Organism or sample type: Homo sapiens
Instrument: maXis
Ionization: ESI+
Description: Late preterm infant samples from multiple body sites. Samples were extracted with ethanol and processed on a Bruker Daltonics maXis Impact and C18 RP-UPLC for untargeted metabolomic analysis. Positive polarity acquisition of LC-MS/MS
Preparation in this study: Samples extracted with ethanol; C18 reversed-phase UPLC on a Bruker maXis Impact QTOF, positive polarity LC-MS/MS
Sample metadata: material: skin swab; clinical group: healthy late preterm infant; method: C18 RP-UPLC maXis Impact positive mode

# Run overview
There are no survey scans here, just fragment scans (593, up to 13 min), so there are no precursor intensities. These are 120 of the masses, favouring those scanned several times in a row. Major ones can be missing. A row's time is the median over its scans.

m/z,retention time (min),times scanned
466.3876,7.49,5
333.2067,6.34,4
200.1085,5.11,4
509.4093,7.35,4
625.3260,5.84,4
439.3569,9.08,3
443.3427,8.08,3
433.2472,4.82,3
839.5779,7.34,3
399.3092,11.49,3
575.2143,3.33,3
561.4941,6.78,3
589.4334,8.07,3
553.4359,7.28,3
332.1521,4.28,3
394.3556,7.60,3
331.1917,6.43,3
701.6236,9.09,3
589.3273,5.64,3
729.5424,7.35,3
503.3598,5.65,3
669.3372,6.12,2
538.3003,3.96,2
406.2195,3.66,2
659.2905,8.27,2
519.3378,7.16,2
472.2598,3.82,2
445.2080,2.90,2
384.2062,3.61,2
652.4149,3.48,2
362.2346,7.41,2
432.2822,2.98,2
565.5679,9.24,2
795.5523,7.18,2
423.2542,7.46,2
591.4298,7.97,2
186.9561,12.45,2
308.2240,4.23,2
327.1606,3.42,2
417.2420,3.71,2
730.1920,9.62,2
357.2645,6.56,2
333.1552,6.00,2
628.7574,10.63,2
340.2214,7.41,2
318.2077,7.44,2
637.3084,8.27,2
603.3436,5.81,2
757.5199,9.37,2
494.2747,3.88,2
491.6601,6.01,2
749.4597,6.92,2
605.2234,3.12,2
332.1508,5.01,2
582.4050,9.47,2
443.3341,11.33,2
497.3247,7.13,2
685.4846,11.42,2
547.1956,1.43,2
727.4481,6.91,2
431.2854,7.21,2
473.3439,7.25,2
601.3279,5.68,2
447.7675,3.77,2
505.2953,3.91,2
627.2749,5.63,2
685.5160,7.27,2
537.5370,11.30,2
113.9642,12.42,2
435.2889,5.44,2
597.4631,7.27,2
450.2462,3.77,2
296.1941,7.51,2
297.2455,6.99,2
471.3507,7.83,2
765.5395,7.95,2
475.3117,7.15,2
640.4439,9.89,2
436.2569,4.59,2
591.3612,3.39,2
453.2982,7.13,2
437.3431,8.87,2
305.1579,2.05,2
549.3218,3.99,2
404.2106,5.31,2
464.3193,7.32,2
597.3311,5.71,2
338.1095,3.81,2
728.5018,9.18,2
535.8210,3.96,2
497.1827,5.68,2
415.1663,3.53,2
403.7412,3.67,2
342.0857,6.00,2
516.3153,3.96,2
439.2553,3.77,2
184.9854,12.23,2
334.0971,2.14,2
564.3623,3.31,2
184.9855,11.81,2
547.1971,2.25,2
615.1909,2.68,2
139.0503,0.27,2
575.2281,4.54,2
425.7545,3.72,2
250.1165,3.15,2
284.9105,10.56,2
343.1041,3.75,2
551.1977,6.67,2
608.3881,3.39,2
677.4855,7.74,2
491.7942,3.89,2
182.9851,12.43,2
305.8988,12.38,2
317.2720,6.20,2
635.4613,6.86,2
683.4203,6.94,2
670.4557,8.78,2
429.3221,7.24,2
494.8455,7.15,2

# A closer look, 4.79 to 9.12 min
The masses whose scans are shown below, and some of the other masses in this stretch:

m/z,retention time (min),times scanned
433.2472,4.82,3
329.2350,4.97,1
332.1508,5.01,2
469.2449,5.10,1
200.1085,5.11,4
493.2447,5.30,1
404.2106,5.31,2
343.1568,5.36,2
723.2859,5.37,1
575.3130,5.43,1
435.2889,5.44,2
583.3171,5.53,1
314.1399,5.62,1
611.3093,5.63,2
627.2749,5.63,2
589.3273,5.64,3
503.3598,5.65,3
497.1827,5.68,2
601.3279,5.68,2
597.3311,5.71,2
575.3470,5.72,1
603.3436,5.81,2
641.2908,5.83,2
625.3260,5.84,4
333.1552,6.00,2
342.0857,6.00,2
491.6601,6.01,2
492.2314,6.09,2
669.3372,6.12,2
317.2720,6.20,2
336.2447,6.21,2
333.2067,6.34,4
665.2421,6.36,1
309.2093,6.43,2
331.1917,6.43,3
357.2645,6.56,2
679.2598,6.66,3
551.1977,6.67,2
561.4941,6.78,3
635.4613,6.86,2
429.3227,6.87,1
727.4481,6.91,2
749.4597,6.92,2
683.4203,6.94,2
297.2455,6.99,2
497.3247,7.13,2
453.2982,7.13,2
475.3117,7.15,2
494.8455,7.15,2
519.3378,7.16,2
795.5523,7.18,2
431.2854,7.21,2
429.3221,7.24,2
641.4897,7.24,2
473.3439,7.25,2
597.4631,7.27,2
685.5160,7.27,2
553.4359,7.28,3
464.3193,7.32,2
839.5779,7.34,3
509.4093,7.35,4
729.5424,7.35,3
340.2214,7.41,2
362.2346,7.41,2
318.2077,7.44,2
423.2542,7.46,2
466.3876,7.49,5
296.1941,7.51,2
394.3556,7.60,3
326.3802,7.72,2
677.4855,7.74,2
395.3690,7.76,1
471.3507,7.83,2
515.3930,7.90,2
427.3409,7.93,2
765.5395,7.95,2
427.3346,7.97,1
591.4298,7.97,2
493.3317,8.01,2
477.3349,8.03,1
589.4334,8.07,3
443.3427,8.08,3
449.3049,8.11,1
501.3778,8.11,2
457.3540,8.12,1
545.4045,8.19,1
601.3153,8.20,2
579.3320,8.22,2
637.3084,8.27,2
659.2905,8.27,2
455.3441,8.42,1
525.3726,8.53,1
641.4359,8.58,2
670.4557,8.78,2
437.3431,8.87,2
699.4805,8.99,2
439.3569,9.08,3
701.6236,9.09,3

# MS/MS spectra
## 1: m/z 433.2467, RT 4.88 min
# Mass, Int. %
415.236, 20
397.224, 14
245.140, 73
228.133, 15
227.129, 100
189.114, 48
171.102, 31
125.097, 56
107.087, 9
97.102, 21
Reads as magnesium adduct ion (MgC18H39N3O5S+). (p = 0.54)

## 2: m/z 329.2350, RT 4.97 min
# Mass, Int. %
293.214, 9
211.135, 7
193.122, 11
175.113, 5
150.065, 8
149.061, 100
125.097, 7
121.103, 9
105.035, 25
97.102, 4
A weak lead: FA 18:2;O3, C18H32O5, [M+H]+. (p = 0.57).
Peak formulas, by exact mass:
- m/z 97.102 C7H13+
- m/z 105.035 C7H5O+
- m/z 121.103 C9H13+
- m/z 125.097 C8H13O+
- m/z 149.061 C9H9O2+
- m/z 175.113 C12H15O+
- m/z 211.135 C12H19O3+
- m/z 293.214 C18H29O3+ loss of 2 H2O

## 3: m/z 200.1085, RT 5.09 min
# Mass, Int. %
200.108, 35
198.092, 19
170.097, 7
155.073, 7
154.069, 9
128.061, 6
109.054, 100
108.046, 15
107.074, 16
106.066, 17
Tentatively 3-(4-methylanilino)phenol, Cc1ccc(Nc2cccc(O)c2)cc1 or a related isomer (C13H13NO, [M+H]+). (p = 0.50). Class: Benzene and substituted derivatives.
Peak formulas, by exact mass:
- m/z 106.066 C7H8N+ loss of C6H6O
- m/z 108.046 C6H6NO+ loss of C7H8
- m/z 170.097 C12H12N+ loss of CH2O
- m/z 200.108 C13H14NO+ (precursor)

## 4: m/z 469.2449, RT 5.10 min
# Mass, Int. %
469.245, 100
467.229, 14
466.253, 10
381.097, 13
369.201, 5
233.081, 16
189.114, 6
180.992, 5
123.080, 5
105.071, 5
Best ion formula, uncertain: C22H38NaO9+. This ion alone may not settle the call.

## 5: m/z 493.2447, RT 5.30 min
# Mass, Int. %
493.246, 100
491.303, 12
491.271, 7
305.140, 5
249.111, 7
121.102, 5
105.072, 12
Best ion formula, uncertain: C24H38NaO9+. A better scan would help confirm this. (p = 0.59).
Peak formulas, by exact mass:
- m/z 105.072 C8H9+
- m/z 121.102 C9H13+
- m/z 493.246 C24H38NaO9+ (precursor)

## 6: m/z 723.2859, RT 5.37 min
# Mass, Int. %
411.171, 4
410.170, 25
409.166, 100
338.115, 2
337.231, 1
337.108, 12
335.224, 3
Ranked ion formulas (unconfirmed): C35H47O16+ 0.47. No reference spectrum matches.

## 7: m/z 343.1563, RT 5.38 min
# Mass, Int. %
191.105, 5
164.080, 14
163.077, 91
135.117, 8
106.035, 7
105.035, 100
[M+H]+ of C20H22O5; best candidate, uncertain: Di(propylene glycol) dibenzoate, CC(COCC(C)OC(=O)c1ccccc1)OC(=O)c1ccccc1. (p = 0.61). Class: Benzene and substituted derivatives.
Structure candidates for C20H22O5 [M+H]+, most likely first:
- Di(propylene glycol) dibenzoate, CC(COCC(C)OC(=O)c1ccccc1)OC(=O)c1ccccc1: 61%
- 2-(2-benzoyloxypropoxy)propyl benzoate, CC(COC(=O)c1ccccc1)OCC(C)OC(=O)c1ccccc1: 11%
- 3-(3-benzoyloxypropoxy)propyl benzoate, O=C(OCCCOCCCOC(=O)c1ccccc1)c1ccccc1: 10%
- 2-(1-benzoyloxypropan-2-yloxy)propyl benzoate, CC(COC(=O)c1ccccc1)OC(C)COC(=O)c1ccccc1: 9%
- other: 9%
Peak formulas, by exact mass:
- m/z 105.035 C7H5O+
- m/z 135.117 C10H15+
- m/z 163.077 C10H11O2+

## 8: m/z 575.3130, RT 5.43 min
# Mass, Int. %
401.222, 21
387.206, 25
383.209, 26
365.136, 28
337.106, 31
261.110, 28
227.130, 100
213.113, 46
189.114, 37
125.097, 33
Best ion formula, uncertain: C28H47O12+.
Peak formulas, by exact mass:
- m/z 125.097 C8H13O+
- m/z 189.114 C9H17O4+
- m/z 213.113 C11H17O4+
- m/z 227.130 C12H19O4+
- m/z 383.209 C20H31O7+
- m/z 387.206 C19H31O8+
- m/z 401.222 C20H33O8+

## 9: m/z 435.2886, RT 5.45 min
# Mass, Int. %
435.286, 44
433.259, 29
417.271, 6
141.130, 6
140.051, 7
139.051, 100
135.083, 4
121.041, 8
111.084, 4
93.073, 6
C24H39N2O5+; most likely C24H38N2O5 as [M+H]+. No structure assigned. (p = 0.71).
Peak formulas, by exact mass:
- m/z 121.041 C6H5N2O+
- m/z 139.051 C6H7N2O2+
- m/z 140.051 C10H6N+
- m/z 435.286 C24H39N2O5+ (precursor)

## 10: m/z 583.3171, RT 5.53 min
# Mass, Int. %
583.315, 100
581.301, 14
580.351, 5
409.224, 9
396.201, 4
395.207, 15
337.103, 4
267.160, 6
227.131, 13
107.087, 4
Best ion formula, uncertain: C28H48NaO11+. A better scan would help confirm this. (p = 0.72).
Peak formulas, by exact mass:
- m/z 107.087 C8H11+
- m/z 227.131 C12H19O4+
- m/z 583.315 C28H48NaO11+ (precursor)

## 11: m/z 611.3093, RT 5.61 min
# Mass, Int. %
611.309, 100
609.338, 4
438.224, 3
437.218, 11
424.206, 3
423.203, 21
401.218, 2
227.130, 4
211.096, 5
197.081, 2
Best ion formula, uncertain: C29H48NaO12+.
Peak formulas, by exact mass:
- m/z 227.130 C12H19O4+
- m/z 611.309 C29H48NaO12+ (precursor)

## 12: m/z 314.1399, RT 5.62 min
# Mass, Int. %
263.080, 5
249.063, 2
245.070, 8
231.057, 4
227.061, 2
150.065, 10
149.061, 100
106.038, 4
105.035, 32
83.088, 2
The ion is C18H20NO4+. A better scan would help confirm this. (p = 0.93).
Peak formulas, by exact mass:
- m/z 105.035 C7H5O+
- m/z 149.061 C9H9O2+

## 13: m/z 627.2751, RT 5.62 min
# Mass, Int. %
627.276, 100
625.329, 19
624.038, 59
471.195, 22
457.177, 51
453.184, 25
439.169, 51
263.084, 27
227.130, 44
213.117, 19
Best ion formula, uncertain: C29H48KO12+. This ion alone may not settle the call.

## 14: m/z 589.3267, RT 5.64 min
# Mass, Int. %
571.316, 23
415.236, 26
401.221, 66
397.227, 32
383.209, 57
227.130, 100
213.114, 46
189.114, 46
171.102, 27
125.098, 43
Best ion formula, uncertain: C29H49O12+. This ion alone may not settle the call. (p = 0.74).
Peak formulas, by exact mass:
- m/z 125.098 C8H13O+
- m/z 171.102 C9H15O3+
- m/z 189.114 C9H17O4+
- m/z 213.114 C11H17O4+
- m/z 227.130 C12H19O4+
- m/z 383.209 C20H31O7+
- m/z 397.227 C21H33O7+
- m/z 401.221 C20H33O8+
- m/z 415.236 C21H35O8+
- m/z 571.316 C29H47O11+ loss of H2O

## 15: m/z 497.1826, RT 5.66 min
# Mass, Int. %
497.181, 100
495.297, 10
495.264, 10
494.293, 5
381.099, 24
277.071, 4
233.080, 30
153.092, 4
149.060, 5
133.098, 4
Best ion formula, uncertain: C25H30NaO9+. A better scan would help confirm this. (p = 0.74).
Peak formulas, by exact mass:
- m/z 149.060 C9H9O2+
- m/z 153.092 C9H13O2+
- m/z 381.099 C19H18NaO7+
- m/z 497.181 C25H30NaO9+ (precursor)

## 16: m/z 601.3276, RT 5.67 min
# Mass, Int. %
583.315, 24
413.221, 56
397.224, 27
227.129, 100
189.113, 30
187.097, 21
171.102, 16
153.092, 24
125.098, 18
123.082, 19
C30H49O12+; most likely C30H48O12 as [M+H]+. No structure assigned. A better scan would help confirm this. (p = 0.81).
Peak formulas, by exact mass:
- m/z 123.082 C8H11O+
- m/z 125.098 C8H13O+
- m/z 153.092 C9H13O2+
- m/z 171.102 C9H15O3+
- m/z 187.097 C9H15O4+
- m/z 189.113 C9H17O4+
- m/z 227.129 C12H19O4+
- m/z 397.224 C21H33O7+
- m/z 413.221 C21H33O8+
- m/z 583.315 C30H47O11+ loss of H2O

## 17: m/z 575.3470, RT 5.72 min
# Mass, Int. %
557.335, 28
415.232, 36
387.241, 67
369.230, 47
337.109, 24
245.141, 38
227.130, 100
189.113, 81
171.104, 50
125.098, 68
Best ion formula, uncertain: C29H51O11+.
Peak formulas, by exact mass:
- m/z 125.098 C8H13O+
- m/z 171.104 C9H15O3+
- m/z 189.113 C9H17O4+
- m/z 227.130 C12H19O4+
- m/z 245.141 C12H21O5+
- m/z 369.230 C20H33O6+
- m/z 387.241 C20H35O7+
- m/z 415.232 C21H35O8+
- m/z 557.335 C29H49O10+ loss of H2O

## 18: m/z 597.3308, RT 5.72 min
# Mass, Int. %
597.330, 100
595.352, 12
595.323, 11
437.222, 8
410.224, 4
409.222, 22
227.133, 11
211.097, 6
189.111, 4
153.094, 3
The ion is C29H50NaO11+. A better scan would help confirm this.

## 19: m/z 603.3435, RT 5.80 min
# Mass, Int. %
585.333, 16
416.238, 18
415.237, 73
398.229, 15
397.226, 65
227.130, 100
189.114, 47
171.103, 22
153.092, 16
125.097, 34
Best ion formula, uncertain: C30H51O12+.
Peak formulas, by exact mass:
- m/z 125.097 C8H13O+
- m/z 153.092 C9H13O2+
- m/z 171.103 C9H15O3+
- m/z 189.114 C9H17O4+
- m/z 227.130 C12H19O4+
- m/z 397.226 C21H33O7+
- m/z 415.237 C21H35O8+
- m/z 585.333 C30H49O11+ loss of H2O

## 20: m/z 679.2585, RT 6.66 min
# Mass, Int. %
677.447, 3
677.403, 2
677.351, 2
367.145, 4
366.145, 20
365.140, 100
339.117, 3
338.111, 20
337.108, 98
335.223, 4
Ranked ion formulas (unconfirmed): C33H43O15+ 0.37; C31H44NaO15+ 0.11. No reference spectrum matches.

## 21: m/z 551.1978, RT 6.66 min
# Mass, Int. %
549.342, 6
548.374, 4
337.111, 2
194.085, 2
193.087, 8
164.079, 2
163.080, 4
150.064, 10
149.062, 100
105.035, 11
Best ion formula, uncertain: C30H31O10+. A better scan would help confirm this. (p = 0.73).
Structure candidates for C30H30O10 [M+H]+, most likely first:
- O=C(OCCOCCOC(=O)c1ccccc1C(=O)OCCOCCOC(=O)c1ccccc1)c1ccccc1 (in silico): 12%
- other: 88%
Peak formulas, by exact mass:
- m/z 105.035 C7H5O+
- m/z 149.062 C9H9O2+
- m/z 193.087 C11H13O3+

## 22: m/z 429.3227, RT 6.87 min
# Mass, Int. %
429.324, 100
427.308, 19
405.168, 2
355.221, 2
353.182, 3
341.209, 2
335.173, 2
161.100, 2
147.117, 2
Best ion formula, uncertain: C24H45O6+.

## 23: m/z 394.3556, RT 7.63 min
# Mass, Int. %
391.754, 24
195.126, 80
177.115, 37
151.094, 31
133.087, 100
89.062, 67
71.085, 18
C21H48NO5+; most likely C21H44O5 as [M+NH4]+. No structure assigned. (p = 0.96). Class: Organooxygen compounds.
Structure candidates for C21H44O5 [M+NH4]+, most likely first:
- 2-[2-[2-(2-tridecoxyethoxy)ethoxy]ethoxy]ethanol, CCCCCCCCCCCCCOCCOCCOCCOCCO: 13%
- 2-[2-[2-(2-tridecan-7-yloxyethoxy)ethoxy]ethoxy]ethanol, CCCCCCC(CCCCCC)OCCOCCOCCOCCO: 6%
- CCCCCCCCCCCC(C)OCCOCCOCCOCCO (in silico): 4%
- other: 77%
Peak formulas, by exact mass:
- m/z 71.085 C5H11+

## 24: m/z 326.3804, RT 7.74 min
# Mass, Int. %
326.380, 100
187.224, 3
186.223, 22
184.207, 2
[M]+ of C22H48N: Didecyl-dimethylammonium, CCCCCCCCCC[N+](C)(C)CCCCCCCCCC, or an isomer much like it. (p = 0.96). Class: Organonitrogen compounds.
Peak formulas, by exact mass:
- m/z 184.207 C12H26N+
- m/z 186.223 C12H28N+
- m/z 326.380 C22H48N+ (precursor)

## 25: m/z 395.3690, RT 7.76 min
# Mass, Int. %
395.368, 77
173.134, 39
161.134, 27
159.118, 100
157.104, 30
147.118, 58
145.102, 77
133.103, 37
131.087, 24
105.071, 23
Best ion formula, uncertain: C29H47+. (p = 0.88). Class: Steroids and steroid derivatives.
Structure candidates, most likely first:
- Ikshusterol, CCC(CCC(C)C1CCC2C3C(O)C=C4CC(O)CCC4(C)C3CCC12C)C(C)C as [M+H-2H2O]+: 19%
- Stigmast-4-ene-3,6-diol, CCC(CCC(C)C1CCC2C3CC(O)C4=CC(O)CCC4(C)C3CCC12C)C(C)C as [M+H-2H2O]+: 4%
- CCC(CCC(C)C1CCC2C3C=CC4=CC=CCC4(C)C3CCC12C)C(C)C as [M+H]+: 4%
- other: 73%
Peak formulas, by exact mass:
- m/z 105.071 C8H9+
- m/z 131.087 C10H11+
- m/z 133.103 C10H13+
- m/z 145.102 C11H13+
- m/z 147.118 C11H15+
- m/z 159.118 C12H15+
- m/z 161.134 C12H17+
- m/z 173.134 C13H17+
- m/z 395.368 C29H47+ (precursor)

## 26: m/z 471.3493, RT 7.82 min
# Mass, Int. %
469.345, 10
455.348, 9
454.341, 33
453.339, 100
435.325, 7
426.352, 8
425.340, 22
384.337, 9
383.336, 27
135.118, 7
Precursor loses H2O to 453.339. No formula scored well. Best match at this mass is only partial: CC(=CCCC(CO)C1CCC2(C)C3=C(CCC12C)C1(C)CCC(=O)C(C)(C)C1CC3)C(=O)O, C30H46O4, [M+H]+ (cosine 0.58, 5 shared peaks).

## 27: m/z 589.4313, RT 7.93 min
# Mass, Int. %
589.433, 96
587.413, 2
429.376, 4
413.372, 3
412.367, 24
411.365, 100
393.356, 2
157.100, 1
Tentatively CCCCCCCCCCCCCCOCCOCCOCCOCCOCCOCCOCCOCCO or a related isomer (C30H62O9, [M+Na]+). This ion alone may not settle the call. (p = 0.55)

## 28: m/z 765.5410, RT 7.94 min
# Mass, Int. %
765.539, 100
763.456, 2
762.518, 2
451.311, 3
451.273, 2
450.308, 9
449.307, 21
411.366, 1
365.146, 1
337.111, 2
Best ion formula, uncertain: C42H79NaO8P+. This ion alone may not settle the call. (p = 0.65)

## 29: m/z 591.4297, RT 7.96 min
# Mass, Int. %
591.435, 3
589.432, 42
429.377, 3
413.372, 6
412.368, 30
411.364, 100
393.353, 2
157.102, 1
C35H59O7+; most likely C35H58O7 as [M+H]+. No structure assigned. A better scan would help confirm this. (p = 0.85).
Structure candidates for C35H58O7 [M+H]+, most likely first:
- CCC(CCC(C)C1CCC2C3C(=O)C=C4CC(OC5OC(CO)C(O)C(O)C5O)CCC4(C)C3CCC12C)C(C)C: 38%
- other: 62%
Peak formulas, by exact mass:
- m/z 411.364 C29H47O+

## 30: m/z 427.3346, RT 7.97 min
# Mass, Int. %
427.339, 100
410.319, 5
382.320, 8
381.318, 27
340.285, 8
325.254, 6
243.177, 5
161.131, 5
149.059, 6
Ranked ion formulas (unconfirmed): C27H43N2O2+ 0.15. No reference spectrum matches.

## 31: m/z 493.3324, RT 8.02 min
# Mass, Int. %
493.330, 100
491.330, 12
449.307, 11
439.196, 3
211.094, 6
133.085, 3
Best ion formula, uncertain: C30H46NaO4+. This ion alone may not settle the call.

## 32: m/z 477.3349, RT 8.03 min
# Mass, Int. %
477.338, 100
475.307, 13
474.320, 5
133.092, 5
The ion is C30H46NaO3+. This ion alone may not settle the call.

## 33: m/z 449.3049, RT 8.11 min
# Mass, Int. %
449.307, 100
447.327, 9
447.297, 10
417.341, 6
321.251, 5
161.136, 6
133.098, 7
The ion is C28H42NaO3+. This ion alone may not settle the call.

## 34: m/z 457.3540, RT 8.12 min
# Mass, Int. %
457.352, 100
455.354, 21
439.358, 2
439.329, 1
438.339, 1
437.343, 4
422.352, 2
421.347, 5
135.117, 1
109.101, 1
Best ion formula, uncertain: C30H47O3+. The selected precursor is its M+2 isotope peak. (p = 0.61)

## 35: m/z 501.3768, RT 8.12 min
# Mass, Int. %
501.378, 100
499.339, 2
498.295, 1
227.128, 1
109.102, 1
Best ion formula, uncertain: C26H54NaO7+. This ion alone may not settle the call.

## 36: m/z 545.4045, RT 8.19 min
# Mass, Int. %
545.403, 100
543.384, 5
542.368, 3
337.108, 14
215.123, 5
Best ion formula, uncertain: C28H58NaO8+. This ion alone may not settle the call.

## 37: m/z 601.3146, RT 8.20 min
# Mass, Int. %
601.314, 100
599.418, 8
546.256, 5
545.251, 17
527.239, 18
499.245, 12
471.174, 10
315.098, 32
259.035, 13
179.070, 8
C28H51NaO10P+; most likely C28H51O10P as [M+Na]+. No structure assigned. (p = 0.85).
Peak formulas, by exact mass:
- m/z 471.174 C20H33NaO9P+
- m/z 527.239 C24H41NaO9P+ loss of C4H10O
- m/z 545.251 C24H43NaO10P+ loss of C4H8
- m/z 601.314 C28H51NaO10P+ (precursor)

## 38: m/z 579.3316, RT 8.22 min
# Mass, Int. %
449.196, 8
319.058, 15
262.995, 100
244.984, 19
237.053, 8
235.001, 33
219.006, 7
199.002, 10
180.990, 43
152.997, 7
Elutes with scan 37, and together they fit one molecule, C28H51O10P, as [M+Na]+ there and [M+H]+ here. That would make the ion C28H52O10P+.
Structure candidates for C28H51O10P [M+H]+, most likely first:
- CCCCOC(=O)CC(C(=O)OCCCC)P(=O)(OCCCC)C(CC(=O)OCCCC)C(=O)OCCCC (in silico): 13%
- other: 87%
Peak formulas, by exact mass:
- m/z 152.997 C3H6O5P+
- m/z 180.990 C4H6O6P+
- m/z 219.006 C7H8O6P+
- m/z 235.001 C7H8O7P+
- m/z 244.984 C8H6O7P+
- m/z 262.995 C8H8O8P+
- m/z 449.196 C20H34O9P+

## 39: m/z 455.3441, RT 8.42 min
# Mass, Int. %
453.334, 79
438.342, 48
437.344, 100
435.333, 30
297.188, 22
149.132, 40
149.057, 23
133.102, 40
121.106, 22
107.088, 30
By mass alone: 107.088 C8H11+. No formula scored well. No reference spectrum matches.

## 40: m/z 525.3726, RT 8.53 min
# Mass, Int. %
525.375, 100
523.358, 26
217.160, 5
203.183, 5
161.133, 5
Best ion formula, uncertain: C28H54NaO7+. A better scan would help confirm this.

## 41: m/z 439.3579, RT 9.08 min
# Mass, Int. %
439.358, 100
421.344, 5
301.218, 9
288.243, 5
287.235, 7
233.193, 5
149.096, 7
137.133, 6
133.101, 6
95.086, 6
C30H47O2+; most likely C30H46O2 as [M+H]+. No structure assigned. (p = 0.81). Class: Prenol lipids.
Peak formulas, by exact mass:
- m/z 95.086 C7H11+
- m/z 133.101 C10H13+
- m/z 137.133 C10H17+
- m/z 149.096 C10H13O+
- m/z 233.193 C16H25O+
- m/z 287.235 C20H31O+
- m/z 301.218 C20H29O2+
- m/z 421.344 C30H45O+ loss of H2O
- m/z 439.358 C30H47O2+ (precursor)

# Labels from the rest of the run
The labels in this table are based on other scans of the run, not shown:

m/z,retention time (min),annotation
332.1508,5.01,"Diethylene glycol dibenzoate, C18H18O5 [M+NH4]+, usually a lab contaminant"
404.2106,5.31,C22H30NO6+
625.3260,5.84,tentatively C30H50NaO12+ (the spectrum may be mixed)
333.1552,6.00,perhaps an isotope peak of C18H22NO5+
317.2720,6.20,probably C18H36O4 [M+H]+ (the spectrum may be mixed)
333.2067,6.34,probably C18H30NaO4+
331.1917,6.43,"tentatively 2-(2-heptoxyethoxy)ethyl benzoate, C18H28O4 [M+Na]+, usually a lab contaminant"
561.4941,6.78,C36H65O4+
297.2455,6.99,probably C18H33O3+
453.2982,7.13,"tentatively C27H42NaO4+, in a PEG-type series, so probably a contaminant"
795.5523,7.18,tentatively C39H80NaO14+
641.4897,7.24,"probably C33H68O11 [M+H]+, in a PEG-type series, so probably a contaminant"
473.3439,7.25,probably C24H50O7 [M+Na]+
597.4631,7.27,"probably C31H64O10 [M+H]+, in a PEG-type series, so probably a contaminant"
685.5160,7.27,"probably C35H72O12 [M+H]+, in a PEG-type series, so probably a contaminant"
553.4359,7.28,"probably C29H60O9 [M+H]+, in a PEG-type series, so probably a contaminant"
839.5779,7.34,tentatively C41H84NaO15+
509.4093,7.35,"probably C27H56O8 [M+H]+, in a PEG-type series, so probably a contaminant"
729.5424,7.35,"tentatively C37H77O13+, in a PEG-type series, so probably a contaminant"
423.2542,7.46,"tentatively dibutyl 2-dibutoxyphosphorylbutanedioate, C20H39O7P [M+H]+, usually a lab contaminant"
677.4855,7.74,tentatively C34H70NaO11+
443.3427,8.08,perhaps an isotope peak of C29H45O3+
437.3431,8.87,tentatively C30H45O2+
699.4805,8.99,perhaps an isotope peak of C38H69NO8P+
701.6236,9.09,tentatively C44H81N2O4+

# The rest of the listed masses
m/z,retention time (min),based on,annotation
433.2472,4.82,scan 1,probably a magnesium adduct ion
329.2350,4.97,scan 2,"tentatively FA 18:2;O3, C18H32O5 [M+H]+"
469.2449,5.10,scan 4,tentatively C22H38NaO9+
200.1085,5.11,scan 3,"tentatively 3-(4-methylanilino)phenol or an isomer, C13H13NO [M+H]+"
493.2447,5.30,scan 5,tentatively C24H38NaO9+
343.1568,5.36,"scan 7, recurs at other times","tentatively Di(propylene glycol) dibenzoate, C20H22O5 [M+H]+, usually a lab contaminant (perhaps background, or a peak's tail)"
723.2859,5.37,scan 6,no label
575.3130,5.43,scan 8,tentatively C28H47O12+
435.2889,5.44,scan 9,probably C24H38N2O5 [M+H]+
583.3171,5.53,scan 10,tentatively C28H48NaO11+
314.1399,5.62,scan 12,probably C18H20NO4+
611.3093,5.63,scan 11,tentatively C29H48NaO12+
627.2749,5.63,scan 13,tentatively C29H48KO12+
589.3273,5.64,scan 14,tentatively C29H49O12+
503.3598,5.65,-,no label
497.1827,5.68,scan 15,tentatively C25H30NaO9+
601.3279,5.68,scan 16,probably C30H48O12 [M+H]+
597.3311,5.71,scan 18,probably C29H50NaO11+
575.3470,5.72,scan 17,tentatively C29H51O11+
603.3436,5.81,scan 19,tentatively C30H51O12+
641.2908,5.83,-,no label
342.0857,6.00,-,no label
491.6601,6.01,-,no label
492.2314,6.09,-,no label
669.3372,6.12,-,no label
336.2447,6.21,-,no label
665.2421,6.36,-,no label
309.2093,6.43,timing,"probably [M+H]+ of the molecule that gives 331.1917 (tentatively 2-(2-heptoxyethoxy)ethyl benzoate), usually a lab contaminant"
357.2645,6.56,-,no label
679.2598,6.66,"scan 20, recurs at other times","no label (perhaps background, or a peak's tail)"
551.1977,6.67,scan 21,tentatively C30H31O10+
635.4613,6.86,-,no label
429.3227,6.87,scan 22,tentatively C24H45O6+
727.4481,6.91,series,"likely a PEG-type polymer or detergent, one of a series 44.026 Da apart in neutral mass"
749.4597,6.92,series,"likely a PEG-type polymer or detergent, one of a series 44.026 Da apart in neutral mass"
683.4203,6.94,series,"likely a PEG-type polymer or detergent, one of a series 44.026 Da apart in neutral mass"
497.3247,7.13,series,"likely a PEG-type polymer or detergent, one of a series 44.026 Da apart in neutral mass"
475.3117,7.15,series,"likely a PEG-type polymer or detergent, one of a series 44.026 Da apart in neutral mass"
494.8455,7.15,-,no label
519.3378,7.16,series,"likely a PEG-type polymer or detergent, one of a series 44.026 Da apart in neutral mass"
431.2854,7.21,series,"likely a PEG-type polymer or detergent, one of a series 44.026 Da apart in neutral mass"
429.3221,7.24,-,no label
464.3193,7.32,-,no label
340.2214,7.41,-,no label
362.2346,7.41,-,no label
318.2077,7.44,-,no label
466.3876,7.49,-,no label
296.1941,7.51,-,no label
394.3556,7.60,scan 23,probably C21H44O5 [M+NH4]+
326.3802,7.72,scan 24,"Didecyl-dimethylammonium or an isomer, C22H48N [M]+, usually a lab contaminant"
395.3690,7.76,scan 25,tentatively C29H47+
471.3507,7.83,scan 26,no label
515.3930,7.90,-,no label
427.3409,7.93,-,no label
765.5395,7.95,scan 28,tentatively C42H79NaO8P+
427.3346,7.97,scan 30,no label
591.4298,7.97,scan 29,probably C35H58O7 [M+H]+
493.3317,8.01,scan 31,tentatively C30H46NaO4+
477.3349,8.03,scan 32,probably C30H46NaO3+
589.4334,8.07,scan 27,"tentatively CCCCCCCCCCCCCCOCCOCCOCCOCCOCCOCCOCCOCCO or an isomer, C30H62O9 [M+Na]+, usually a lab contaminant"
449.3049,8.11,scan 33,probably C28H42NaO3+
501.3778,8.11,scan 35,tentatively C26H54NaO7+
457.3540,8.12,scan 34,perhaps an isotope peak of C30H47O3+
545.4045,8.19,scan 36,tentatively C28H58NaO8+
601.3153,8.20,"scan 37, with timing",probably [M+Na]+ of the molecule that gives 579.3320 (C28H51O10P)
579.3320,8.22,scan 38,probably C28H51O10P [M+H]+
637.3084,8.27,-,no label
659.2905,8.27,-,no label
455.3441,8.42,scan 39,no label
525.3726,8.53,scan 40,tentatively C28H54NaO7+
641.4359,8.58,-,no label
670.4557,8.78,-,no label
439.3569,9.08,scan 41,probably C30H46O2 [M+H]+

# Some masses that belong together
- At 6.43 min, 2 masses probably come from one molecule, tentatively 2-(2-heptoxyethoxy)ethyl benzoate (C18H28O4), usually a lab contaminant: 331.1917 [M+Na]+ and 309.2093 [M+H]+.
- At 8.22 min, 2 masses probably come from one molecule, C28H51O10P: 579.3320 [M+H]+ and 601.3153 [M+Na]+.